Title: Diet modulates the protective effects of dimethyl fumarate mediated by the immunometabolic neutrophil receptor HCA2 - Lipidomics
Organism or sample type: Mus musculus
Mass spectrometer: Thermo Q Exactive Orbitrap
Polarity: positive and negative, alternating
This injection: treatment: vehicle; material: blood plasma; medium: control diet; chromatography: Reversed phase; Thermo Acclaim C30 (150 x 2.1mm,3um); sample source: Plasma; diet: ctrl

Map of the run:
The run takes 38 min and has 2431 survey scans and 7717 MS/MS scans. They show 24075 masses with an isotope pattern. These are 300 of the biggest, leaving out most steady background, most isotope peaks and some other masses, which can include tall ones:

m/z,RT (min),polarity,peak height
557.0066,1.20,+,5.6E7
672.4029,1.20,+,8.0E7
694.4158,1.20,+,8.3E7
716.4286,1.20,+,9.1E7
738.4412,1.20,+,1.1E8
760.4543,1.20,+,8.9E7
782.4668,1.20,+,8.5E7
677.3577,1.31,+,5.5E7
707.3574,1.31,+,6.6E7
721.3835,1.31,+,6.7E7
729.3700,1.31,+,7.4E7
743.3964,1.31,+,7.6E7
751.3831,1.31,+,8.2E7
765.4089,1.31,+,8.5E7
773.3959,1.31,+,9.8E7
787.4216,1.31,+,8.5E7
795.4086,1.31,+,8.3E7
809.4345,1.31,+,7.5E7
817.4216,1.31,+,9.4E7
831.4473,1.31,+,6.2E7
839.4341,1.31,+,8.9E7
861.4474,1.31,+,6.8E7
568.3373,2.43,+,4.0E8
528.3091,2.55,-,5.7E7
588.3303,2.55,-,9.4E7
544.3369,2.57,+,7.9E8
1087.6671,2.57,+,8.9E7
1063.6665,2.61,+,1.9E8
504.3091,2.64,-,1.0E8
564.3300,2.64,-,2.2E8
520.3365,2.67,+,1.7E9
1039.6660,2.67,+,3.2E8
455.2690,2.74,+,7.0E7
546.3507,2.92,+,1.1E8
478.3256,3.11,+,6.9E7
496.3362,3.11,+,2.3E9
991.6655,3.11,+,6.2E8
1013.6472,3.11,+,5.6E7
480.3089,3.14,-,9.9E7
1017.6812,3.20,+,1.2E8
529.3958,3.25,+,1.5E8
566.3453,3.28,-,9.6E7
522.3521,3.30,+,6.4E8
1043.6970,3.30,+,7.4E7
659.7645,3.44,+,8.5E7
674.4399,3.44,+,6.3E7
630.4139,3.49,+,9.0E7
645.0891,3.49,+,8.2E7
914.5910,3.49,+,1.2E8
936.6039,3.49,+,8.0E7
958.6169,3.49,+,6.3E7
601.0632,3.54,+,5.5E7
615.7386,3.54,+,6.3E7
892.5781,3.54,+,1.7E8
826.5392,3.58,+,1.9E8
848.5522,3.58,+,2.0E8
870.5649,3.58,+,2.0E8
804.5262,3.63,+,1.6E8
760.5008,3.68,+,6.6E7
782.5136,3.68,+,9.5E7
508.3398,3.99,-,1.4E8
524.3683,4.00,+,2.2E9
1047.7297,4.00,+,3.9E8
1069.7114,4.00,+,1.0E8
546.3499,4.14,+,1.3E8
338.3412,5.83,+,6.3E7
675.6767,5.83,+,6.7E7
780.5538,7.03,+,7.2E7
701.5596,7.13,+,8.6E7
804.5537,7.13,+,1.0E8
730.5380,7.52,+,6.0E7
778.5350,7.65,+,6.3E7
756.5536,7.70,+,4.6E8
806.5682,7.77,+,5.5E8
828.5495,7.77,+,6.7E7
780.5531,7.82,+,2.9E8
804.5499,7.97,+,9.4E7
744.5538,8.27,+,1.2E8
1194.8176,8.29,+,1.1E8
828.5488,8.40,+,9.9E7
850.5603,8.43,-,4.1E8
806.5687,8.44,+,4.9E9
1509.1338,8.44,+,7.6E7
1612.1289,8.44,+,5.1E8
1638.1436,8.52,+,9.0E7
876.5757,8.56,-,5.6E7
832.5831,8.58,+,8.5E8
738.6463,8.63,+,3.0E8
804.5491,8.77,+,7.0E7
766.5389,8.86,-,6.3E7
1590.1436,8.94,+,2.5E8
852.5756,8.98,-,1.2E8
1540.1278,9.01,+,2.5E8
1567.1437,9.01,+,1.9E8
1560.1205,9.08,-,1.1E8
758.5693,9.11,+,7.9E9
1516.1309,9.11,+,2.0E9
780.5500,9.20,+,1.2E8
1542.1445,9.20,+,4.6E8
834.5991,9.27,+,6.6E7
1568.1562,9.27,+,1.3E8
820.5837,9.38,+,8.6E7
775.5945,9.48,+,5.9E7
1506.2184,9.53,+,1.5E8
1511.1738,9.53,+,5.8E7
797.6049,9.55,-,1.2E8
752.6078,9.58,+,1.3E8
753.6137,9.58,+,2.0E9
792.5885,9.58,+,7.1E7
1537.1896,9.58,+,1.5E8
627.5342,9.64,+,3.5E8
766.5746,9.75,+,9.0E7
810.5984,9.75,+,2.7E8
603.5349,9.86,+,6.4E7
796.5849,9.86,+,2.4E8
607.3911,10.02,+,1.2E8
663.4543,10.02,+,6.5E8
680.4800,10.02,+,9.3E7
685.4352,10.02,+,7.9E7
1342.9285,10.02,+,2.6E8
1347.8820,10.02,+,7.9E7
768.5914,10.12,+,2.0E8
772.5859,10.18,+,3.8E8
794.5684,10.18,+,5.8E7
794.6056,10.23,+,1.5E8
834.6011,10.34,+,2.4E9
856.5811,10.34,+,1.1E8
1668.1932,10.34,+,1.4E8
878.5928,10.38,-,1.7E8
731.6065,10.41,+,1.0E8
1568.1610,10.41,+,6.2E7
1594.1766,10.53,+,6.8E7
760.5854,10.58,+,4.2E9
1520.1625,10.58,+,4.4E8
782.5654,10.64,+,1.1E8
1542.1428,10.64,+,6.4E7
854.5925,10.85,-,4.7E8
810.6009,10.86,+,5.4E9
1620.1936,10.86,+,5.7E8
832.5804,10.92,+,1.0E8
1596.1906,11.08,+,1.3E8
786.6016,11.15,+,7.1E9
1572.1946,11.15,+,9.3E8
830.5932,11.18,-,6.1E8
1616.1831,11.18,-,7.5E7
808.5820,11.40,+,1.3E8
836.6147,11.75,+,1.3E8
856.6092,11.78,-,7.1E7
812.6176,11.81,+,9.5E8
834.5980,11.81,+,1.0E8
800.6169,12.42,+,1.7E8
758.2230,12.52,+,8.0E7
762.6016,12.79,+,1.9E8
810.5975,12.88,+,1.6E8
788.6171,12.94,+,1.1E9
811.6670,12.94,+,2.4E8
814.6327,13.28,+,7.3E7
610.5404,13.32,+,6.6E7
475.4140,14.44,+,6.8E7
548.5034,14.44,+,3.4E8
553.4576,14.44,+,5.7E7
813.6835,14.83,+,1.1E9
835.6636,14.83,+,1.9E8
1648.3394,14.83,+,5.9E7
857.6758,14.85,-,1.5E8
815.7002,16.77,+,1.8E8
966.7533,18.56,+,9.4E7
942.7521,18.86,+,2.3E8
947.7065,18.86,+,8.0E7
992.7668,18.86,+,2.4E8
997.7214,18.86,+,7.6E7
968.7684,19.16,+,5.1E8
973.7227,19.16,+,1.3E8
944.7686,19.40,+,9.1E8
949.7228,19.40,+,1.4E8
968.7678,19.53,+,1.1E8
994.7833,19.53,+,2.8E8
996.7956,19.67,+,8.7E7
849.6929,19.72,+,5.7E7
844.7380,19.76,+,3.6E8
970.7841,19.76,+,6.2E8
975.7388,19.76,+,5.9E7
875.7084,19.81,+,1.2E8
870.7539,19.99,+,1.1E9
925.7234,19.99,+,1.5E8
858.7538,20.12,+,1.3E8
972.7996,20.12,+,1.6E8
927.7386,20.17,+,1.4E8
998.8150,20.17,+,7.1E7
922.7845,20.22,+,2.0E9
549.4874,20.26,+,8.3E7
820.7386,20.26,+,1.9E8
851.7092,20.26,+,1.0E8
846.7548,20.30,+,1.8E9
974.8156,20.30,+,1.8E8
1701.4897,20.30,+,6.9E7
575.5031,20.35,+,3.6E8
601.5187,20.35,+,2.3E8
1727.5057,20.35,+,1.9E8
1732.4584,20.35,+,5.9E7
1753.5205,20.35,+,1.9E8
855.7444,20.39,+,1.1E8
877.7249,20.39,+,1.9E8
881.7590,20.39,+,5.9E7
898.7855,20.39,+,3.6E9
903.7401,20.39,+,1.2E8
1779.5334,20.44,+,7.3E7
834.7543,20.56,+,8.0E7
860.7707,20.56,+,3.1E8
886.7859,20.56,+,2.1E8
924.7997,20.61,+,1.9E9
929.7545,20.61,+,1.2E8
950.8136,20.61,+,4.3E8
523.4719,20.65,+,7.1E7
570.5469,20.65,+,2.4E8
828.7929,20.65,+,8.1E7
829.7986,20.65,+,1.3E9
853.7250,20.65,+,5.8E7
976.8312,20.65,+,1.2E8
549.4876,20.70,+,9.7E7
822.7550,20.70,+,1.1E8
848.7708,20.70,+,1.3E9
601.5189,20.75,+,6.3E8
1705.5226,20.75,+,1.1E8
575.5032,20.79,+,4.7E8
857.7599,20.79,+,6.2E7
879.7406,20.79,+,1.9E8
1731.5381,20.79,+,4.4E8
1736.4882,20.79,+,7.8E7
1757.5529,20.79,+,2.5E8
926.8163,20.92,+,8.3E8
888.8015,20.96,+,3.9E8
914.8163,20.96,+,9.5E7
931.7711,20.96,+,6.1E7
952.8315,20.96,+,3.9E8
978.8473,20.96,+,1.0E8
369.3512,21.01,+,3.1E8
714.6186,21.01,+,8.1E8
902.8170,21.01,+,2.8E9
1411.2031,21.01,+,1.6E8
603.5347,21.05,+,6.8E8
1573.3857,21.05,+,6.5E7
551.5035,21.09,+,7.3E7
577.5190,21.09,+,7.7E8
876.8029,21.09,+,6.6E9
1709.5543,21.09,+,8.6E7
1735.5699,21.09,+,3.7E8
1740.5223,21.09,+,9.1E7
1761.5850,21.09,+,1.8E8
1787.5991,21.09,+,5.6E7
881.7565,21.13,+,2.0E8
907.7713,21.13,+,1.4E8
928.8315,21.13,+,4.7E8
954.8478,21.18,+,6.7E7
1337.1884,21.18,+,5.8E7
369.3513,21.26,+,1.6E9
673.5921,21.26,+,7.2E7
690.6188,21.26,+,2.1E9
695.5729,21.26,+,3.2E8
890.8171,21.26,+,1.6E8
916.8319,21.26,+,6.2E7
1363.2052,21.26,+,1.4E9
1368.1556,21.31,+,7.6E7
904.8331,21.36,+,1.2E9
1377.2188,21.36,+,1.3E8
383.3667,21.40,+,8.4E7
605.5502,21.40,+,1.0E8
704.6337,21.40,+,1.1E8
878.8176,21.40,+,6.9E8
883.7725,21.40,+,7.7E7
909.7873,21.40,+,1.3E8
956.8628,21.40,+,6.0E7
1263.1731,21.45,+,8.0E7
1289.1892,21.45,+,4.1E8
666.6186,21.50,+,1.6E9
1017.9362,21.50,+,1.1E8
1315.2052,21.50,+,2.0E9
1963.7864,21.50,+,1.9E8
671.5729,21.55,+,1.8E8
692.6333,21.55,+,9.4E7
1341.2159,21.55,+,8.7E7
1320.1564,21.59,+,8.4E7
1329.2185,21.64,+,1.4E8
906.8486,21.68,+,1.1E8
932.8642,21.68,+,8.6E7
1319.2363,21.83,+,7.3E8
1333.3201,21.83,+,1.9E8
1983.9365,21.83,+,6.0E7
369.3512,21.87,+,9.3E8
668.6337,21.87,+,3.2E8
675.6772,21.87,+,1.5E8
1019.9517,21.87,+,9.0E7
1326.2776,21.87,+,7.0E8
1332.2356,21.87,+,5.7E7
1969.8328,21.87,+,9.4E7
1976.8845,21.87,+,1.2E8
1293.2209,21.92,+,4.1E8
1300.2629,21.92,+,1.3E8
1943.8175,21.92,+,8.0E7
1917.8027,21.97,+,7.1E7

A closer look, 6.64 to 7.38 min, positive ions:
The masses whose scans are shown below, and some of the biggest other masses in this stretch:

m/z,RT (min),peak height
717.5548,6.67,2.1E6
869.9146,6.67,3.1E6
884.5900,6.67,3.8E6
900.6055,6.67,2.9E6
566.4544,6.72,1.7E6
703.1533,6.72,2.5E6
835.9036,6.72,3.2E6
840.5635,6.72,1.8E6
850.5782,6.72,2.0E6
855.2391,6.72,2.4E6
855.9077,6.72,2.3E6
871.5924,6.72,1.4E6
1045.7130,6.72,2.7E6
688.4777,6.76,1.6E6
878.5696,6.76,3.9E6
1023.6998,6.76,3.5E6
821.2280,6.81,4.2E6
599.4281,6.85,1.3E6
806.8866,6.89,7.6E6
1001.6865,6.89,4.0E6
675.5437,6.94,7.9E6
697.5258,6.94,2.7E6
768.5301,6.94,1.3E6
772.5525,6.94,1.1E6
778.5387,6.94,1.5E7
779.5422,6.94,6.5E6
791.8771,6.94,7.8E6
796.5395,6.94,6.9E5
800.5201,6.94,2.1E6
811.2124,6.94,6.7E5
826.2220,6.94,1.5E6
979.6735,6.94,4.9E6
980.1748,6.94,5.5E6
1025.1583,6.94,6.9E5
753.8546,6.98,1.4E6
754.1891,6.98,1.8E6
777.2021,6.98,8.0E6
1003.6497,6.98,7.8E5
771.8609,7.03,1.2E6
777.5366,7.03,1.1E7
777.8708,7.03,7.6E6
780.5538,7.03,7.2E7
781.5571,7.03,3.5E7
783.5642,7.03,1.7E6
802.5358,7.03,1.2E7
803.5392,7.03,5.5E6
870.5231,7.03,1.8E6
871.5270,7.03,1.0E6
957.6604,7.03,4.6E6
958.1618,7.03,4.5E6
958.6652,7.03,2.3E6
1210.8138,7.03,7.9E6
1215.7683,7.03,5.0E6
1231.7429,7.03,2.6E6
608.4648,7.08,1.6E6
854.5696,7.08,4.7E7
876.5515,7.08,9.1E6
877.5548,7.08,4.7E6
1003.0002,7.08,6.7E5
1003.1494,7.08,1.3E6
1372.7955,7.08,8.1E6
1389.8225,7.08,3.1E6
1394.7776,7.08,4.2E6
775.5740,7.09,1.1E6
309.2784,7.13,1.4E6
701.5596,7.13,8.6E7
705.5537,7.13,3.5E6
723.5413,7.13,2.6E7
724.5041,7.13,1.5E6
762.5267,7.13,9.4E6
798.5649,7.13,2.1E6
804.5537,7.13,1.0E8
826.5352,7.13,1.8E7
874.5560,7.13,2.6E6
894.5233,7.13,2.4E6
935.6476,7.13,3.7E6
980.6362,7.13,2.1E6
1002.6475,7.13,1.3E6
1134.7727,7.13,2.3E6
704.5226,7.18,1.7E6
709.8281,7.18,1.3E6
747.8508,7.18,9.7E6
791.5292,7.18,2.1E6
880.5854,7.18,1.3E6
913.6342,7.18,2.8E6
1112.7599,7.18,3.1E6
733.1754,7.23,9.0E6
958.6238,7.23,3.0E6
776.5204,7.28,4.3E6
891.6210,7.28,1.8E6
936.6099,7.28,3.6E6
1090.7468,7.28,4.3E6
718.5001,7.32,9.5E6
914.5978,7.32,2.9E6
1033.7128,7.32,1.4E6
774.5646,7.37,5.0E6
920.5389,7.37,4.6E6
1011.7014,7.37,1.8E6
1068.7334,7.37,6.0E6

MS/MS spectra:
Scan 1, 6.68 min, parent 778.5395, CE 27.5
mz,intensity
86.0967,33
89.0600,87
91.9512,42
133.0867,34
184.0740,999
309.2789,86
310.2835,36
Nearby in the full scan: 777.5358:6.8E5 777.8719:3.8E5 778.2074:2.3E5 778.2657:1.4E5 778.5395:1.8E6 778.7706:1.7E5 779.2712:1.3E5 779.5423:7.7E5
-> phosphatidylcholine; PC 36:6; C44H76NO8P; [M+H]+. Only the total of carbons and double bonds is known.
Assigned peaks:
  184.0740 = C5H15NO4P+
  309.2789 = C20H37O2+

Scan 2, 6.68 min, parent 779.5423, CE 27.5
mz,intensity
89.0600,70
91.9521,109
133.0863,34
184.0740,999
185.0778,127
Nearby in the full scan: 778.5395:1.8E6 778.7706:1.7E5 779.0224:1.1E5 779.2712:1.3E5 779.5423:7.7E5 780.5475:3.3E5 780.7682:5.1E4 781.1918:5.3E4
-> Likely the lipid PC 36:6 (C44H76NO8P, [M+H]+). What was isolated is the M+1 isotope of that ion.

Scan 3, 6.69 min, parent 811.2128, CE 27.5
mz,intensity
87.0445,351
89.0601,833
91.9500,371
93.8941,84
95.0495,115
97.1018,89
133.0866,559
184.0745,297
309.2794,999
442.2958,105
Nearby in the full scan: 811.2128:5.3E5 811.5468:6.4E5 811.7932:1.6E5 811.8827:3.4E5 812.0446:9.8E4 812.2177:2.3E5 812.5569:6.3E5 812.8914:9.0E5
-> By mass alone: 97.1018 C7H13+, 89.0601 C4H9O2+, 87.0445 C4H7O2+. Often a marker: 89.0601 (polyethylene glycol unit); isomers are possible. No formula scored well. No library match. The spectrum may be mixed.

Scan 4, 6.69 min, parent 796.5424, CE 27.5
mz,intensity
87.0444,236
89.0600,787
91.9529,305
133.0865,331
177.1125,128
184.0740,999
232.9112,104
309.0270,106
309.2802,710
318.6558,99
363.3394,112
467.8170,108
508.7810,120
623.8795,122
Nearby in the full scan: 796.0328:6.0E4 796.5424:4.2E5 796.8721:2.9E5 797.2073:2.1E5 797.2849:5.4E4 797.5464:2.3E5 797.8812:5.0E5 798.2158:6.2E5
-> By mass alone: 89.0600 C4H9O2+, 87.0444 C4H7O2+. Often a marker: 89.0600 (polyethylene glycol unit); isomers are possible. No formula scored well. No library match. The spectrum may be mixed.

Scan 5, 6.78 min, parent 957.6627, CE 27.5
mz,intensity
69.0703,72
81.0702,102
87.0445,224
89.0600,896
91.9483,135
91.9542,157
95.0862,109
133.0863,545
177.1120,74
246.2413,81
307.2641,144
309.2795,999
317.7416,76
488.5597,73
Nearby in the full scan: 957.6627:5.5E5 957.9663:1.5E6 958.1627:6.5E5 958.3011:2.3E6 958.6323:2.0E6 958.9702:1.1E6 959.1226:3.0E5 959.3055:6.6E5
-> By mass alone: 95.0862 C7H11+, 89.0600 C4H9O2+, 87.0445 C4H7O2+, 81.0702 C6H9+, 69.0703 C5H9+. Often a marker: 89.0600 (polyethylene glycol unit); isomers are possible. No formula scored well. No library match. The spectrum may be mixed.

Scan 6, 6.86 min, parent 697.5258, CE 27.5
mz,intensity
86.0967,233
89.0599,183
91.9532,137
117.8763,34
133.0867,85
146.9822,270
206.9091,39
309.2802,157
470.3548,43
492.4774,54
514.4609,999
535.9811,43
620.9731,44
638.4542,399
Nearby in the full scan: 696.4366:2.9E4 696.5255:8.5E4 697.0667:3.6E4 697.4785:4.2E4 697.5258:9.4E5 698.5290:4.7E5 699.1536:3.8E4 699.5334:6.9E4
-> [M+Na]+ of SM 32:1;O2, C37H75N2O6P.
Assigned peaks:
  86.0967 = C5H12N+
  146.9822 = C2H5NaO4P+
  309.2802 = C20H37O2+
  638.4542 = C34H66NNaO6P+

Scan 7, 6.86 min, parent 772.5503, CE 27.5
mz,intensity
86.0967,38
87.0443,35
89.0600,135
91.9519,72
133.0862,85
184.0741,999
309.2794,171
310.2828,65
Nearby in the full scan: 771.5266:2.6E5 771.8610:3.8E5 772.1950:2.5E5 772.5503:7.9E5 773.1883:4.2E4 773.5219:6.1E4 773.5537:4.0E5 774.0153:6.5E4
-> Likely the lipid PC 34:3;O (C42H78NO9P, [M+H]+). This scan alone may not settle the call.
Assigned peaks:
  184.0741 = C5H15NO4P+
  309.2794 = C20H37O2+

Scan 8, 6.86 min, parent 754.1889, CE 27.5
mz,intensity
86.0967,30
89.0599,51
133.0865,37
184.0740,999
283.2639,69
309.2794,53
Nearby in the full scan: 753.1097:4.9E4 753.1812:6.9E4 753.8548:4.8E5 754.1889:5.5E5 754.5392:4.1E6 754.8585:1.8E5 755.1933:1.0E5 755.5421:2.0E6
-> By mass alone: 89.0599 C4H9O2+. Formula candidates: C25H40NO25+ 0.31. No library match. The spectrum may be mixed.

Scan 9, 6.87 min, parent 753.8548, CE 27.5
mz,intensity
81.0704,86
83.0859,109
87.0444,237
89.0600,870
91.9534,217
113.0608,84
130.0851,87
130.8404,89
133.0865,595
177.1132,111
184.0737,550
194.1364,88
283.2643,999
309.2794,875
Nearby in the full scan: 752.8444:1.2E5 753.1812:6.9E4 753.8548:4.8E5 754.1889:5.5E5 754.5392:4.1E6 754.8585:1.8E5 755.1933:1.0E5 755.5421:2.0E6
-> By mass alone: 89.0600 C4H9O2+, 87.0444 C4H7O2+, 83.0859 C6H11+, 81.0704 C6H9+. Often a marker: 89.0600 (polyethylene glycol unit); isomers are possible. No formula scored well. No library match. The spectrum may be mixed.

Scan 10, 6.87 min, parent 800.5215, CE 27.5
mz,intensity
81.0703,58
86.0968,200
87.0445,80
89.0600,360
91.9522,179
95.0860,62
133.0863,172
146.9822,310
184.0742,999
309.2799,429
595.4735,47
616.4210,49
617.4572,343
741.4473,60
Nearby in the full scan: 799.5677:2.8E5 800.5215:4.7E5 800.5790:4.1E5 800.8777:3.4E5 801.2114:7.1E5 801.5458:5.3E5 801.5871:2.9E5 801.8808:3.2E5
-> Appears at about the same time as scan 1, and the two masses fit one molecule, C44H76NO8P, as [M+H]+ there and [M+Na]+ here. From this scan alone: Likely the lipid PC 38:8;O (C46H76NO9P, [M+H-H2O]+). The spectrum may be mixed.
Assigned peaks:
  81.0703 = C6H9+
  86.0968 = C5H12N+
  87.0445 = C4H7O2+
  95.0860 = C7H11+
  184.0742 = C5H15NO4P+
  309.2799 = C20H37O2+
  741.4473 = C43H66O8P+

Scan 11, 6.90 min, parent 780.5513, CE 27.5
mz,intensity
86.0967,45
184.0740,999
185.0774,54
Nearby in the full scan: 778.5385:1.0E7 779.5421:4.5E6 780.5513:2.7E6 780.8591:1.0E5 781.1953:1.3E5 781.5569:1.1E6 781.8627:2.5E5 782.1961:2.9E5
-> PC 36:5, C44H78NO8P, [M+H]+; phosphatidylcholine by its class-specific fragments. Sum composition; the individual chains are not resolved.
Assigned peaks:
  86.0967 = C5H12N+
  184.0740 = C5H15NO4P+

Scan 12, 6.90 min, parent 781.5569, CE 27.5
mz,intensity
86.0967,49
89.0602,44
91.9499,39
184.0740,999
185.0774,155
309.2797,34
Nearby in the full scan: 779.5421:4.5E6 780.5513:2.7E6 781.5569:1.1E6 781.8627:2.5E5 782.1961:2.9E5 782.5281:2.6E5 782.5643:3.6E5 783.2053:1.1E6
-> [M+H]+ of PC 36:5, C44H78NO8P. What was isolated is the M+1 isotope of that ion.

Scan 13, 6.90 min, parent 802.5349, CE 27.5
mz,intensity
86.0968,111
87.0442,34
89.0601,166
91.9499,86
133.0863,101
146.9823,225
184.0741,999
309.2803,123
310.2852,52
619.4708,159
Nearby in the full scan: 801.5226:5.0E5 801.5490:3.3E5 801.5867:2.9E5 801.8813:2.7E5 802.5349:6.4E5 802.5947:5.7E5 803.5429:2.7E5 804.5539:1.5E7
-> Appears at about the same time as scan 11, and together they fit one molecule, C44H78NO8P, as [M+H]+ there and [M+Na]+ here. The ion is then C44H78NNaO8P+.
Assigned peaks:
  86.0968 = C5H12N+
  146.9823 = C2H5NaO4P+
  309.2803 = C20H37O2+

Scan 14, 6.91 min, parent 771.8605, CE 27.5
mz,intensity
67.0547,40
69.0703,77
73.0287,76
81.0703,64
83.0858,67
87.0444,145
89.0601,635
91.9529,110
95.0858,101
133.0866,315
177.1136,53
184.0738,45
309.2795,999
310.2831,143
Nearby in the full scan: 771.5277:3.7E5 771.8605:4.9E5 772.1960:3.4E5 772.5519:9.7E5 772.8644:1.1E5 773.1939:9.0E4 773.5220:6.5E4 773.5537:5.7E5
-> By mass alone: 95.0858 C7H11+, 89.0601 C4H9O2+, 87.0444 C4H7O2+, 83.0858 C6H11+, 81.0703 C6H9+, 73.0287 C3H5O2+, 69.0703 C5H9+. Often a marker: 89.0601 (polyethylene glycol unit); isomers are possible. No formula scored well. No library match. The spectrum may be mixed.

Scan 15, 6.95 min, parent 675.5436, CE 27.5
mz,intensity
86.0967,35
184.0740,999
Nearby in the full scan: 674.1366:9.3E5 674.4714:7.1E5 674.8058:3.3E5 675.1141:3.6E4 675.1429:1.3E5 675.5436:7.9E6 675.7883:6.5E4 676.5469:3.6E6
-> Elutes with scan 6, and together they fit one molecule, C37H75N2O6P, as [M+Na]+ there and [M+H]+ here. The ion is then C37H76N2O6P+.
Assigned peaks:
  184.0740 = C5H15NO4P+

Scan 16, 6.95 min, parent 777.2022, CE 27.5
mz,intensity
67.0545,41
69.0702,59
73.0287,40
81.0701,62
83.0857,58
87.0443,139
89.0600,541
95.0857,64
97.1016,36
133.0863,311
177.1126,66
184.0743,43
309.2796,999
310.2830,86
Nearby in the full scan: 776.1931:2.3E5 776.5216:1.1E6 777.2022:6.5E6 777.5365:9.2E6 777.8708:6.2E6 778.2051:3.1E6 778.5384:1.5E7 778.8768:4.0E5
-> By mass alone: 95.0857 C7H11+, 89.0600 C4H9O2+, 87.0443 C4H7O2+, 83.0857 C6H11+, 81.0701 C6H9+, 69.0702 C5H9+. Often a marker: 89.0600 (polyethylene glycol unit); isomers are possible. No formula scored well. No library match. The spectrum may be mixed.

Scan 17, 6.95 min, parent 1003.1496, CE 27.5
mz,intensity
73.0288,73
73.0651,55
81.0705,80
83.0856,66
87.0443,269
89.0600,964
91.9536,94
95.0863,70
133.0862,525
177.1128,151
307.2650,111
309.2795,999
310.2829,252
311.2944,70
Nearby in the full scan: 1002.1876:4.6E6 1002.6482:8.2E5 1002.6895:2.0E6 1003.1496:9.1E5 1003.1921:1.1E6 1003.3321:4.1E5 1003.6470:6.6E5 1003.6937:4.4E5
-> By mass alone: 95.0863 C7H11+, 89.0600 C4H9O2+, 87.0443 C4H7O2+, 83.0856 C6H11+, 81.0705 C6H9+, 73.0288 C3H5O2+. Often a marker: 89.0600 (polyethylene glycol unit); isomers are possible. No formula scored well. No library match. The spectrum may be mixed.

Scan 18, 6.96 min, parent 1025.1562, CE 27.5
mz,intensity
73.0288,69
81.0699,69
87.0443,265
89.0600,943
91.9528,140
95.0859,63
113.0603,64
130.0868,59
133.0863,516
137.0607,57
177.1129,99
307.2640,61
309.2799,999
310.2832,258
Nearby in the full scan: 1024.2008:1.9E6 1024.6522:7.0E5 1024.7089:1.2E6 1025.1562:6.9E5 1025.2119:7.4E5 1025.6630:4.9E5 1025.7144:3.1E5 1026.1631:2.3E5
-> By mass alone: 95.0859 C7H11+, 89.0600 C4H9O2+, 87.0443 C4H7O2+, 81.0699 C6H9+, 73.0288 C3H5O2+. Often a marker: 89.0600 (polyethylene glycol unit); isomers are possible. No formula scored well. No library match. The spectrum may be mixed.

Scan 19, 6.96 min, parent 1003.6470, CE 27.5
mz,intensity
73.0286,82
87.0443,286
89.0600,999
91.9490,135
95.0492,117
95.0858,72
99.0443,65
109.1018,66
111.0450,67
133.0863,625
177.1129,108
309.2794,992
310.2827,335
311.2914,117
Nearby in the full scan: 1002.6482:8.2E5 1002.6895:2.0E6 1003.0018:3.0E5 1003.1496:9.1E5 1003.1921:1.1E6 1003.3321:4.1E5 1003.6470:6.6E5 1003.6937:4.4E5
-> By mass alone: 109.1018 C8H13+, 95.0858 C7H11+, 89.0600 C4H9O2+, 87.0443 C4H7O2+, 73.0286 C3H5O2+. Often a marker: 89.0600 (polyethylene glycol unit); isomers are possible. No formula scored well. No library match. The spectrum may be mixed.

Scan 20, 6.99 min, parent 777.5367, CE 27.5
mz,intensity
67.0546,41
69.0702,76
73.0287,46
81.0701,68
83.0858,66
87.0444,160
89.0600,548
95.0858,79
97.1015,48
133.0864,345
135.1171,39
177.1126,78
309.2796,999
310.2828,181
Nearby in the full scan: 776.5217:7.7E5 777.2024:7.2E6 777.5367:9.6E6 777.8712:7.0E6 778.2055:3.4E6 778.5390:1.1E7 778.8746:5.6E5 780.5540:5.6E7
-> By mass alone: 95.0858 C7H11+, 89.0600 C4H9O2+, 87.0444 C4H7O2+, 83.0858 C6H11+, 81.0701 C6H9+, 69.0702 C5H9+. Often a marker: 89.0600 (polyethylene glycol unit); isomers are possible. No formula scored well. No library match. The spectrum may be mixed.

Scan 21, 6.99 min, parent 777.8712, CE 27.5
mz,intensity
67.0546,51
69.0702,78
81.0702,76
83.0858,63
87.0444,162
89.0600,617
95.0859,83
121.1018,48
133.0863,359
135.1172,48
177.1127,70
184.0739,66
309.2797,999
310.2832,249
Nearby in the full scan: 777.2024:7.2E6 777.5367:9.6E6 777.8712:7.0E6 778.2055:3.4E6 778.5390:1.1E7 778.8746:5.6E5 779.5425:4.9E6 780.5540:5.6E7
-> By mass alone: 95.0859 C7H11+, 89.0600 C4H9O2+, 87.0444 C4H7O2+, 83.0858 C6H11+, 81.0702 C6H9+, 69.0702 C5H9+, 67.0546 C5H7+. Often a marker: 89.0600 (polyethylene glycol unit); isomers are possible. No formula scored well. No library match. The spectrum may be mixed.

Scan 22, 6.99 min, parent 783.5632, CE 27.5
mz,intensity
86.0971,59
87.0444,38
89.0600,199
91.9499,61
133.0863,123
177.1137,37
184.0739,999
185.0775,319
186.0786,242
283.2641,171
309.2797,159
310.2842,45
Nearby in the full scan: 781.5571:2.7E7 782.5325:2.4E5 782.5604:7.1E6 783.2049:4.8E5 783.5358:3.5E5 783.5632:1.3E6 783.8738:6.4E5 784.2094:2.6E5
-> Best ion formula, uncertain: C43H80N2O8P+. Another ion of the same compound would help confirm this. The spectrum may be mixed.
Assigned peaks:
  86.0971 = C5H12N+
  184.0739 = C5H15NO4P+
  283.2641 = C18H35O2+
  309.2797 = C20H37O2+

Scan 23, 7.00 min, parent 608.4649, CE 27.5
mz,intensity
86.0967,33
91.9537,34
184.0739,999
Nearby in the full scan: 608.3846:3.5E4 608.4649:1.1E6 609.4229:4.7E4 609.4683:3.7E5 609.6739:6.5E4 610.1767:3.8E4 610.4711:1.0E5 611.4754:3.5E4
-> Ion C32H67NO7P+, likely [M+H]+ of C32H66NO7P; structure open. Class: Glycerophospholipids.
Assigned peaks:
  184.0739 = C5H15NO4P+

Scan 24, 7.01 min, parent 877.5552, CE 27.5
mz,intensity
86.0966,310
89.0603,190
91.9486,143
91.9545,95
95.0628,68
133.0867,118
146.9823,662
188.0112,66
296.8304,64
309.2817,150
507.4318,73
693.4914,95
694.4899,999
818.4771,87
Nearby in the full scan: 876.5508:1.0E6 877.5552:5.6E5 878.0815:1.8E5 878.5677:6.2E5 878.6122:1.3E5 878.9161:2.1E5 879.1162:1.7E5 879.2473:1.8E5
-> Likely the lipid PC 42:10 (C50H80NO8P, [M+Na]+). What was isolated is the M+1 isotope of that ion.

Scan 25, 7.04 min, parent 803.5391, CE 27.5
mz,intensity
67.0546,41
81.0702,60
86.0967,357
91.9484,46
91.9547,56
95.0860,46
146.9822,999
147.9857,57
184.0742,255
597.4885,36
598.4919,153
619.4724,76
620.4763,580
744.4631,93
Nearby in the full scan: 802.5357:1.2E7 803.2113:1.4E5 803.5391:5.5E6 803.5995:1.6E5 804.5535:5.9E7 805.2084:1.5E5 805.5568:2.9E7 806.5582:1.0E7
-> Likely the lipid PC 36:5 (C44H78NO8P, [M+Na]+). What was isolated is the M+1 isotope of that ion.

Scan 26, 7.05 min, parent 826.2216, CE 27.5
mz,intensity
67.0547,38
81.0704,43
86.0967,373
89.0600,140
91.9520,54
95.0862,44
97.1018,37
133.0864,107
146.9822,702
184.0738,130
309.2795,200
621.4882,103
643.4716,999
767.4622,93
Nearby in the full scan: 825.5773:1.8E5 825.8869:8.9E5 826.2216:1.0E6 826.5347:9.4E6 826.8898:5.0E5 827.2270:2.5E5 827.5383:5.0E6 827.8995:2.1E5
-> By mass alone: 89.0600 C4H9O2+, 86.0967 C5H12N+. No formula scored well. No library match. The spectrum may be mixed.

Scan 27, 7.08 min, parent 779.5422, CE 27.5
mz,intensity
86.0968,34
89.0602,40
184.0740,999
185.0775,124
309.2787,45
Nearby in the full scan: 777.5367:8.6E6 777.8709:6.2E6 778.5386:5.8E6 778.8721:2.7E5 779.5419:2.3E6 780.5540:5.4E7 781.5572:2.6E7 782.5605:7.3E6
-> Likely the lipid PC 36:6 (C44H76NO8P, [M+H]+). What was isolated is the M+1 isotope of that ion.

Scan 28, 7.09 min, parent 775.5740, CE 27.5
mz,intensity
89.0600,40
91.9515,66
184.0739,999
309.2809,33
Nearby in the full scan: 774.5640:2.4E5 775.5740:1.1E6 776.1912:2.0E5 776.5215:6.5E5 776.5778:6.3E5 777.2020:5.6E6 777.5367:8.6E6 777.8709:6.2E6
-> Ion C45H80N2O6P+, likely [M+H]+ of C45H79N2O6P; structure open.
Assigned peaks:
  184.0739 = C5H15NO4P+

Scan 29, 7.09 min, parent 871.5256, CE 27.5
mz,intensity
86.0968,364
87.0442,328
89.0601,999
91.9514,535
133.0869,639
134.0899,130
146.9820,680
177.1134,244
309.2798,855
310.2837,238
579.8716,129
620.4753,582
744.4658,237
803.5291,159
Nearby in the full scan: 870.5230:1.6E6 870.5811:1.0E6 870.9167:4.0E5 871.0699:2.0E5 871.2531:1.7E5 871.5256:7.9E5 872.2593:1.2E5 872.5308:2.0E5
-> By mass alone: 89.0601 C4H9O2+, 87.0442 C4H7O2+, 86.0968 C5H12N+. Often a marker: 89.0601 (polyethylene glycol unit), 86.0968 (leucine or isoleucine immonium); isomers are possible. No formula scored well. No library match.

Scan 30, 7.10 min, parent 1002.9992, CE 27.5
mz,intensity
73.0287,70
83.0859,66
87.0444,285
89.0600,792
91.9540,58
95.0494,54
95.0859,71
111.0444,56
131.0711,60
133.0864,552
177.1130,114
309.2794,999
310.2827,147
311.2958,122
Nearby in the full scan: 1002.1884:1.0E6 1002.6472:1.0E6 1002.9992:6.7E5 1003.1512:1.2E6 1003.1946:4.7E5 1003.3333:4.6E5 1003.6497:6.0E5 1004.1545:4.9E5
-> By mass alone: 95.0859 C7H11+, 89.0600 C4H9O2+, 87.0444 C4H7O2+, 83.0859 C6H11+, 73.0287 C3H5O2+. Often a marker: 89.0600 (polyethylene glycol unit); isomers are possible. No formula scored well. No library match. The spectrum may be mixed.

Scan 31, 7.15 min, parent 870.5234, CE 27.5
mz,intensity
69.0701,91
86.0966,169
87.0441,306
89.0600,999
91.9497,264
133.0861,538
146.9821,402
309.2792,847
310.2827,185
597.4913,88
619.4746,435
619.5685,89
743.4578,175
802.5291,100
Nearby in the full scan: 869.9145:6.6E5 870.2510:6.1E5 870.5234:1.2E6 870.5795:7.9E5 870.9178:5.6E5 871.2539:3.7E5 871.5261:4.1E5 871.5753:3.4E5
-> By mass alone: 89.0600 C4H9O2+, 87.0441 C4H7O2+, 86.0966 C5H12N+, 69.0701 C5H9+. Often a marker: 89.0600 (polyethylene glycol unit), 86.0966 (leucine or isoleucine immonium); isomers are possible. No formula scored well. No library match. The spectrum may be mixed.

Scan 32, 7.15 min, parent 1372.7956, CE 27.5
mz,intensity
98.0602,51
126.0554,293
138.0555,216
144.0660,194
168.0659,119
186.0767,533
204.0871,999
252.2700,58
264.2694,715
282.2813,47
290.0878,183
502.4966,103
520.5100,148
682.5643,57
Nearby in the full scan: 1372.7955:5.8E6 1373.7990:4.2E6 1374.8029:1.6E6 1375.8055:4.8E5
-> [M+H]+ of C65H117N3O27; a weak lead is CCCCCCCCCCCCCC=CC(O)C(COC1OC(CO)C(OC2OC(CO)C(OC3OC(CO)C(O)C(O)C3NC(C)=O)C(OC3(C(=O)O)CC(O)C(NC(=O)CO)C(C(O)C(O)CO)O3)C2O)C(O)C1O)NC(=O)CCCCCCCCCCCCCCC or something close to it. Class: Sphingolipids.
Structure candidates for C65H117N3O27 [M+H]+, most likely first:
  CCCCCCCCCCCCCC=CC(O)C(COC1OC(CO)C(OC2OC(CO)C(OC3OC(CO)C(O)C(O)C3NC(C)=O)C(OC3(C(=O)O)CC(O)C(NC(=O)CO)C(C(O)C(O)CO)O3)C2O)C(O)C1O)NC(=O)CCCCCCCCCCCCCCC 0.38
  something else 0.62
Assigned peaks:
  98.0602 = C5H8NO+
  126.0554 = C6H8NO2+
  138.0555 = C7H8NO2+
  144.0660 = C6H10NO3+
  168.0659 = C8H10NO3+
  186.0767 = C8H12NO4+
  204.0871 = C8H14NO5+
  252.2700 = C17H34N+
  264.2694 = C18H34N+
  282.2813 = C18H36NO+
  290.0878 = C11H16NO8+

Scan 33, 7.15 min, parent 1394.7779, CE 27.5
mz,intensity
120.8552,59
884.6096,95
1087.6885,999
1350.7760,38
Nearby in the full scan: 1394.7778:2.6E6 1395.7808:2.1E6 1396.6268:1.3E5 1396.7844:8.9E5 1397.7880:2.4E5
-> Elutes with scan 32, and together they fit one molecule, C65H117N3O27, as [M+H]+ there and [M+Na]+ here. [M+Na]+ of C65H117N3O27; a weak lead is CCCCCCCCCCCCCC=CC(O)C(COC1OC(CO)C(OC2OC(CO)C(OC3OC(CO)C(O)C(O)C3NC(C)=O)C(OC3(C(=O)O)CC(O)C(NC(=O)CO)C(C(O)C(O)CO)O3)C2O)C(O)C1O)NC(=O)CCCCCCCCCCCCCCC or something close to it.
Structure candidates for C65H117N3O27 [M+Na]+, most likely first:
  CCCCCCCCCCCCCC=CC(O)C(COC1OC(CO)C(OC2OC(CO)C(OC3OC(CO)C(O)C(O)C3NC(C)=O)C(OC3(C(=O)O)CC(O)C(NC(=O)CO)C(C(O)C(O)CO)O3)C2O)C(O)C1O)NC(=O)CCCCCCCCCCCCCCC 0.30
  something else 0.70

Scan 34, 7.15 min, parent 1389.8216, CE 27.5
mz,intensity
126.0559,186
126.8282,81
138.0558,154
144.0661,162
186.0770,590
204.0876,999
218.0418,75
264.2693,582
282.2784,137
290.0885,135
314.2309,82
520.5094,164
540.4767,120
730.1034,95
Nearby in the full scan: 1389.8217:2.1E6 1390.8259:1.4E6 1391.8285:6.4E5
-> Appears at about the same time as scan 32, and together they fit one molecule, C65H117N3O27, as [M+H]+ there and [M+NH4]+ here. That would make the ion C65H121N4O27+.
Structure candidates for C65H117N3O27 [M+NH4]+, most likely first:
  CCCCCCCCCCCCCC=CC(O)C(COC1OC(CO)C(OC2OC(CO)C(OC3OC(CO)C(O)C(O)C3NC(C)=O)C(OC3(C(=O)O)CC(O)C(NC(=O)CO)C(C(O)C(O)CO)O3)C2O)C(O)C1O)NC(=O)CCCCCCCCCCCCCCC 0.17
  something else 0.83
Assigned peaks:
  126.0559 = C6H8NO2+
  138.0558 = C7H8NO2+
  144.0661 = C6H10NO3+
  186.0770 = C8H12NO4+
  204.0876 = C8H14NO5+
  218.0418 = C6H8N3O6+
  264.2693 = C18H34N+
  290.0885 = C11H16NO8+

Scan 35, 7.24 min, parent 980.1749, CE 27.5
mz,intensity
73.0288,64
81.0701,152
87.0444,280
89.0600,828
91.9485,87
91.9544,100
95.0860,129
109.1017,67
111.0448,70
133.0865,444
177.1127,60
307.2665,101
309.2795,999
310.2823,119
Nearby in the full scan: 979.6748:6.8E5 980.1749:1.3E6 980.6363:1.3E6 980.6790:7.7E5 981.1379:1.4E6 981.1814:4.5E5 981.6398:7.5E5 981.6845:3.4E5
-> By mass alone: 109.1017 C8H13+, 95.0860 C7H11+, 89.0600 C4H9O2+, 87.0444 C4H7O2+, 81.0701 C6H9+, 73.0288 C3H5O2+. Often a marker: 89.0600 (polyethylene glycol unit); isomers are possible. No formula scored well. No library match.

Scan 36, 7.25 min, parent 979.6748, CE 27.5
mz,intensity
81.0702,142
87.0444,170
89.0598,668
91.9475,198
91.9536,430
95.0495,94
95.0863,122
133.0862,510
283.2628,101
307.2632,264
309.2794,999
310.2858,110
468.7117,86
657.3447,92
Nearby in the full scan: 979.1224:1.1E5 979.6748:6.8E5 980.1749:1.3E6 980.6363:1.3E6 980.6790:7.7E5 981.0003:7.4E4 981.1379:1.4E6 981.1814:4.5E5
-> By mass alone: 95.0863 C7H11+, 89.0598 C4H9O2+, 87.0444 C4H7O2+, 81.0702 C6H9+. Often a marker: 89.0598 (polyethylene glycol unit); isomers are possible. No formula scored well. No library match.

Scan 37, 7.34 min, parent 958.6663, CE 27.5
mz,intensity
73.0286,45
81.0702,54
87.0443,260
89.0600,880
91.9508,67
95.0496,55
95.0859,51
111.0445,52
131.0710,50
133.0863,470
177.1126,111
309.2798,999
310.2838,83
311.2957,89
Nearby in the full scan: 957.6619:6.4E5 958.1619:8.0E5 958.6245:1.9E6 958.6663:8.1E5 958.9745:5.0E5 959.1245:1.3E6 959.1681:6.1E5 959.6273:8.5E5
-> By mass alone: 95.0859 C7H11+, 89.0600 C4H9O2+, 87.0443 C4H7O2+, 81.0702 C6H9+. Often a marker: 89.0600 (polyethylene glycol unit); isomers are possible. No formula scored well. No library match. The spectrum may be mixed.

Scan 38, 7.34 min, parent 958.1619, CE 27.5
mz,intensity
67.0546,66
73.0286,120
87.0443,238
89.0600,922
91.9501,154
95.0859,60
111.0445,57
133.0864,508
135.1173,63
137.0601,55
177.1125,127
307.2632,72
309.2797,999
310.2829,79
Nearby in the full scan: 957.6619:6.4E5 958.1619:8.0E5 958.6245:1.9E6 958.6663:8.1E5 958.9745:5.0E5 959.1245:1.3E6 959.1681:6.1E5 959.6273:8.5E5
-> By mass alone: 135.1173 C10H15+, 95.0859 C7H11+, 89.0600 C4H9O2+, 87.0443 C4H7O2+, 73.0286 C3H5O2+, 67.0546 C5H7+. Often a marker: 89.0600 (polyethylene glycol unit); isomers are possible. No formula scored well. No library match. The spectrum may be mixed.

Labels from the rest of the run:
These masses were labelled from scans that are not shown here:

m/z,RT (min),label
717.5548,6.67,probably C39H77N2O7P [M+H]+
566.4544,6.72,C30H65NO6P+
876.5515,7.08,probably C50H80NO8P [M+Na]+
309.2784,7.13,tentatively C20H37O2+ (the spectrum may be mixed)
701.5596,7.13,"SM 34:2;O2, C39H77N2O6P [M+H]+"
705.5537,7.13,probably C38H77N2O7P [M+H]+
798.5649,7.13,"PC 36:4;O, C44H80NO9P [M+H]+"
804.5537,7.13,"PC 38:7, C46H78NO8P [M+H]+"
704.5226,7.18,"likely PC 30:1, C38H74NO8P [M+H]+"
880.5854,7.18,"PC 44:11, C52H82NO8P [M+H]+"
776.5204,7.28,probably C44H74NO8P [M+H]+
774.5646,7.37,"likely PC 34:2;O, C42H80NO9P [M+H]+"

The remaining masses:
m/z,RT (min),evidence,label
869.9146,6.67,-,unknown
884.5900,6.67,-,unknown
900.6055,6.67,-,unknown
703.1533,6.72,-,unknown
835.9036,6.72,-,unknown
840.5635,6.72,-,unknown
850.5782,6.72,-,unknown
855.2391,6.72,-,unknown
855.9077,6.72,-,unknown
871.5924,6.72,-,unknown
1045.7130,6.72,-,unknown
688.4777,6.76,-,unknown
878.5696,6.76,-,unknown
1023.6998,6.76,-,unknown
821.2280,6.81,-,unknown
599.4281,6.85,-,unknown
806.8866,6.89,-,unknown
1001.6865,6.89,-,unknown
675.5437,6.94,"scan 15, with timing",probably [M+H]+ of the molecule that gives 697.5258 (SM 32:1;O2)
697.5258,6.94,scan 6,"SM 32:1;O2, C37H75N2O6P [M+Na]+"
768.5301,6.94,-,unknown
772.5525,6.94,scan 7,"likely PC 34:3;O, C42H78NO9P [M+H]+"
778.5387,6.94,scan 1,"PC 36:6, C44H76NO8P [M+H]+"
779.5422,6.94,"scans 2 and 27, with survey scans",probably an isotope peak of 778.5387
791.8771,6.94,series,"likely an ethoxylated polymer, in a series 44.026 Da apart in neutral mass"
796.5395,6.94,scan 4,unknown
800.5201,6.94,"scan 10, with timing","likely PC 38:8;O, C46H76NO9P [M+H-H2O]+ (the spectrum may be mixed), though it may just be [M+Na]+ of the molecule that gives 778.5387 (PC 36:6)"
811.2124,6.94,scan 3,unknown
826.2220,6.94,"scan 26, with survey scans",probably an isotope peak of 825.8876
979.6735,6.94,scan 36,unknown
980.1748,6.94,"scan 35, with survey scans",probably an isotope peak of 979.6735
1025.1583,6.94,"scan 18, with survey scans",probably an isotope peak of 1024.6571
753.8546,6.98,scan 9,unknown
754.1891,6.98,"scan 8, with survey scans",probably an isotope peak of 753.8546
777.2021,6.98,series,"likely an ethoxylated polymer, in a series 44.026 Da apart in neutral mass"
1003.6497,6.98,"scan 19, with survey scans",probably an isotope peak of 1002.6475
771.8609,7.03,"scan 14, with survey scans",probably an isotope peak of 771.5273
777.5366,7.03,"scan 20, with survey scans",probably an isotope peak of 777.2021
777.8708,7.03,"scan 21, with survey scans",probably an isotope peak of 777.2021
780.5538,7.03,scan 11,"PC 36:5, C44H78NO8P [M+H]+"
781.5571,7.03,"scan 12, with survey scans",probably an isotope peak of 780.5538
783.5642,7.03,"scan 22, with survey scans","probably an isotope peak of 780.5538, and not the ion that its scan alone suggests"
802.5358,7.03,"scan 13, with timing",probably [M+Na]+ of the molecule that gives 780.5538 (PC 36:5)
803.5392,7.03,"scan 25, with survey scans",probably an isotope peak of 802.5358
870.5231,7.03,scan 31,unknown
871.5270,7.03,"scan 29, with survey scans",probably an isotope peak of 870.5231
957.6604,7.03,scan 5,unknown
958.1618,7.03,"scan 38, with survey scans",probably an isotope peak of 957.6604
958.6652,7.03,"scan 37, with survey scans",probably an isotope peak of 957.6604
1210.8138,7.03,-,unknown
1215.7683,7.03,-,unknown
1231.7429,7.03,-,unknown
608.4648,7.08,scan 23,probably C32H66NO7P [M+H]+
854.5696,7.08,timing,probably [M+H]+ of the molecule that gives 876.5515 (C50H80NO8P)
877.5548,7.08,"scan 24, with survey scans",probably an isotope peak of 876.5515
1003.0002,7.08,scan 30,unknown
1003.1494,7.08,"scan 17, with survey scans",probably an isotope peak of 1002.6475
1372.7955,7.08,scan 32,"tentatively CCCCCCCCCCCCCC=CC(O)C(COC1OC(CO)C(OC2OC(CO)C(OC3OC(CO)C(O)C(O)C3NC(C)=O)C(OC3(C(=O)O)CC(O)C(NC(=O)CO)C(C(O)C(O)CO)O3)C2O)C(O)C1O)NC(=O)CCCCCCCCCCCCCCC or an isomer, C65H117N3O27 [M+H]+"
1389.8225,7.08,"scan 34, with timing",probably [M+NH4]+ of the molecule that gives 1372.7955 (C65H117N3O27)
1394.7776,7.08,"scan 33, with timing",probably [M+Na]+ of the molecule that gives 1372.7955 (C65H117N3O27)
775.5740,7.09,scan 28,probably C45H79N2O6P [M+H]+
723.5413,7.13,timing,probably [M+Na]+ of the molecule that gives 701.5596 (SM 34:2;O2)
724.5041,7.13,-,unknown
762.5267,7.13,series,"likely an ethoxylated polymer, in a series 44.026 Da apart in neutral mass"
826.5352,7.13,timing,probably [M+Na]+ of the molecule that gives 804.5537 (PC 38:7)
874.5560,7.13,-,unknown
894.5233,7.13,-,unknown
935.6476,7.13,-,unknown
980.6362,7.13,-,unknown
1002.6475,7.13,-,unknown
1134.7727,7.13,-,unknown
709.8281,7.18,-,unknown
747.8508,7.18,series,"likely an ethoxylated polymer, in a series 44.026 Da apart in neutral mass"
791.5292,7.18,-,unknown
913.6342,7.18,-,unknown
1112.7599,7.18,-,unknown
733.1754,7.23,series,"likely an ethoxylated polymer, in a series 44.026 Da apart in neutral mass"
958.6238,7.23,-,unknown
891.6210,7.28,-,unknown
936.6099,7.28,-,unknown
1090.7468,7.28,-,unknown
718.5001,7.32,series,"likely an ethoxylated polymer, in a series 44.026 Da apart in neutral mass"
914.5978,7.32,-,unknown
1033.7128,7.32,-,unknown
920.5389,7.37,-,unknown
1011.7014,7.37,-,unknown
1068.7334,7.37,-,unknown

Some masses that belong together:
- At 6.94 min, 2 masses probably come from one molecule, SM 32:1;O2 (C37H75N2O6P): 697.5258 [M+Na]+ and 675.5437 [M+H]+.
- At 7.03 min, 2 masses probably come from one molecule, PC 36:5 (C44H78NO8P): 780.5538 [M+H]+ and 802.5358 [M+Na]+.
- At 7.08 min, 3 masses probably come from one molecule, tentatively CCCCCCCCCCCCCC=CC(O)C(COC1OC(CO)C(OC2OC(CO)C(OC3OC(CO)C(O)C(O)C3NC(C)=O)C(OC3(C(=O)O)CC(O)C(NC(=O)CO)C(C(O)C(O)CO)O3)C2O)C(O)C1O)NC(=O)CCCCCCCCCCCCCCC or an isomer (C65H117N3O27): 1372.7955 [M+H]+, 1394.7776 [M+Na]+ and 1389.8225 [M+NH4]+.
- At 7.08 min, 2 masses probably come from one molecule, C50H80NO8P: 876.5515 [M+Na]+ and 854.5696 [M+H]+.
- At 7.13 min, 2 masses probably come from one molecule, PC 38:7 (C46H78NO8P): 804.5537 [M+H]+ and 826.5352 [M+Na]+.
- At 7.13 min, 2 masses probably come from one molecule, SM 34:2;O2 (C39H77N2O6P): 701.5596 [M+H]+ and 723.5413 [M+Na]+.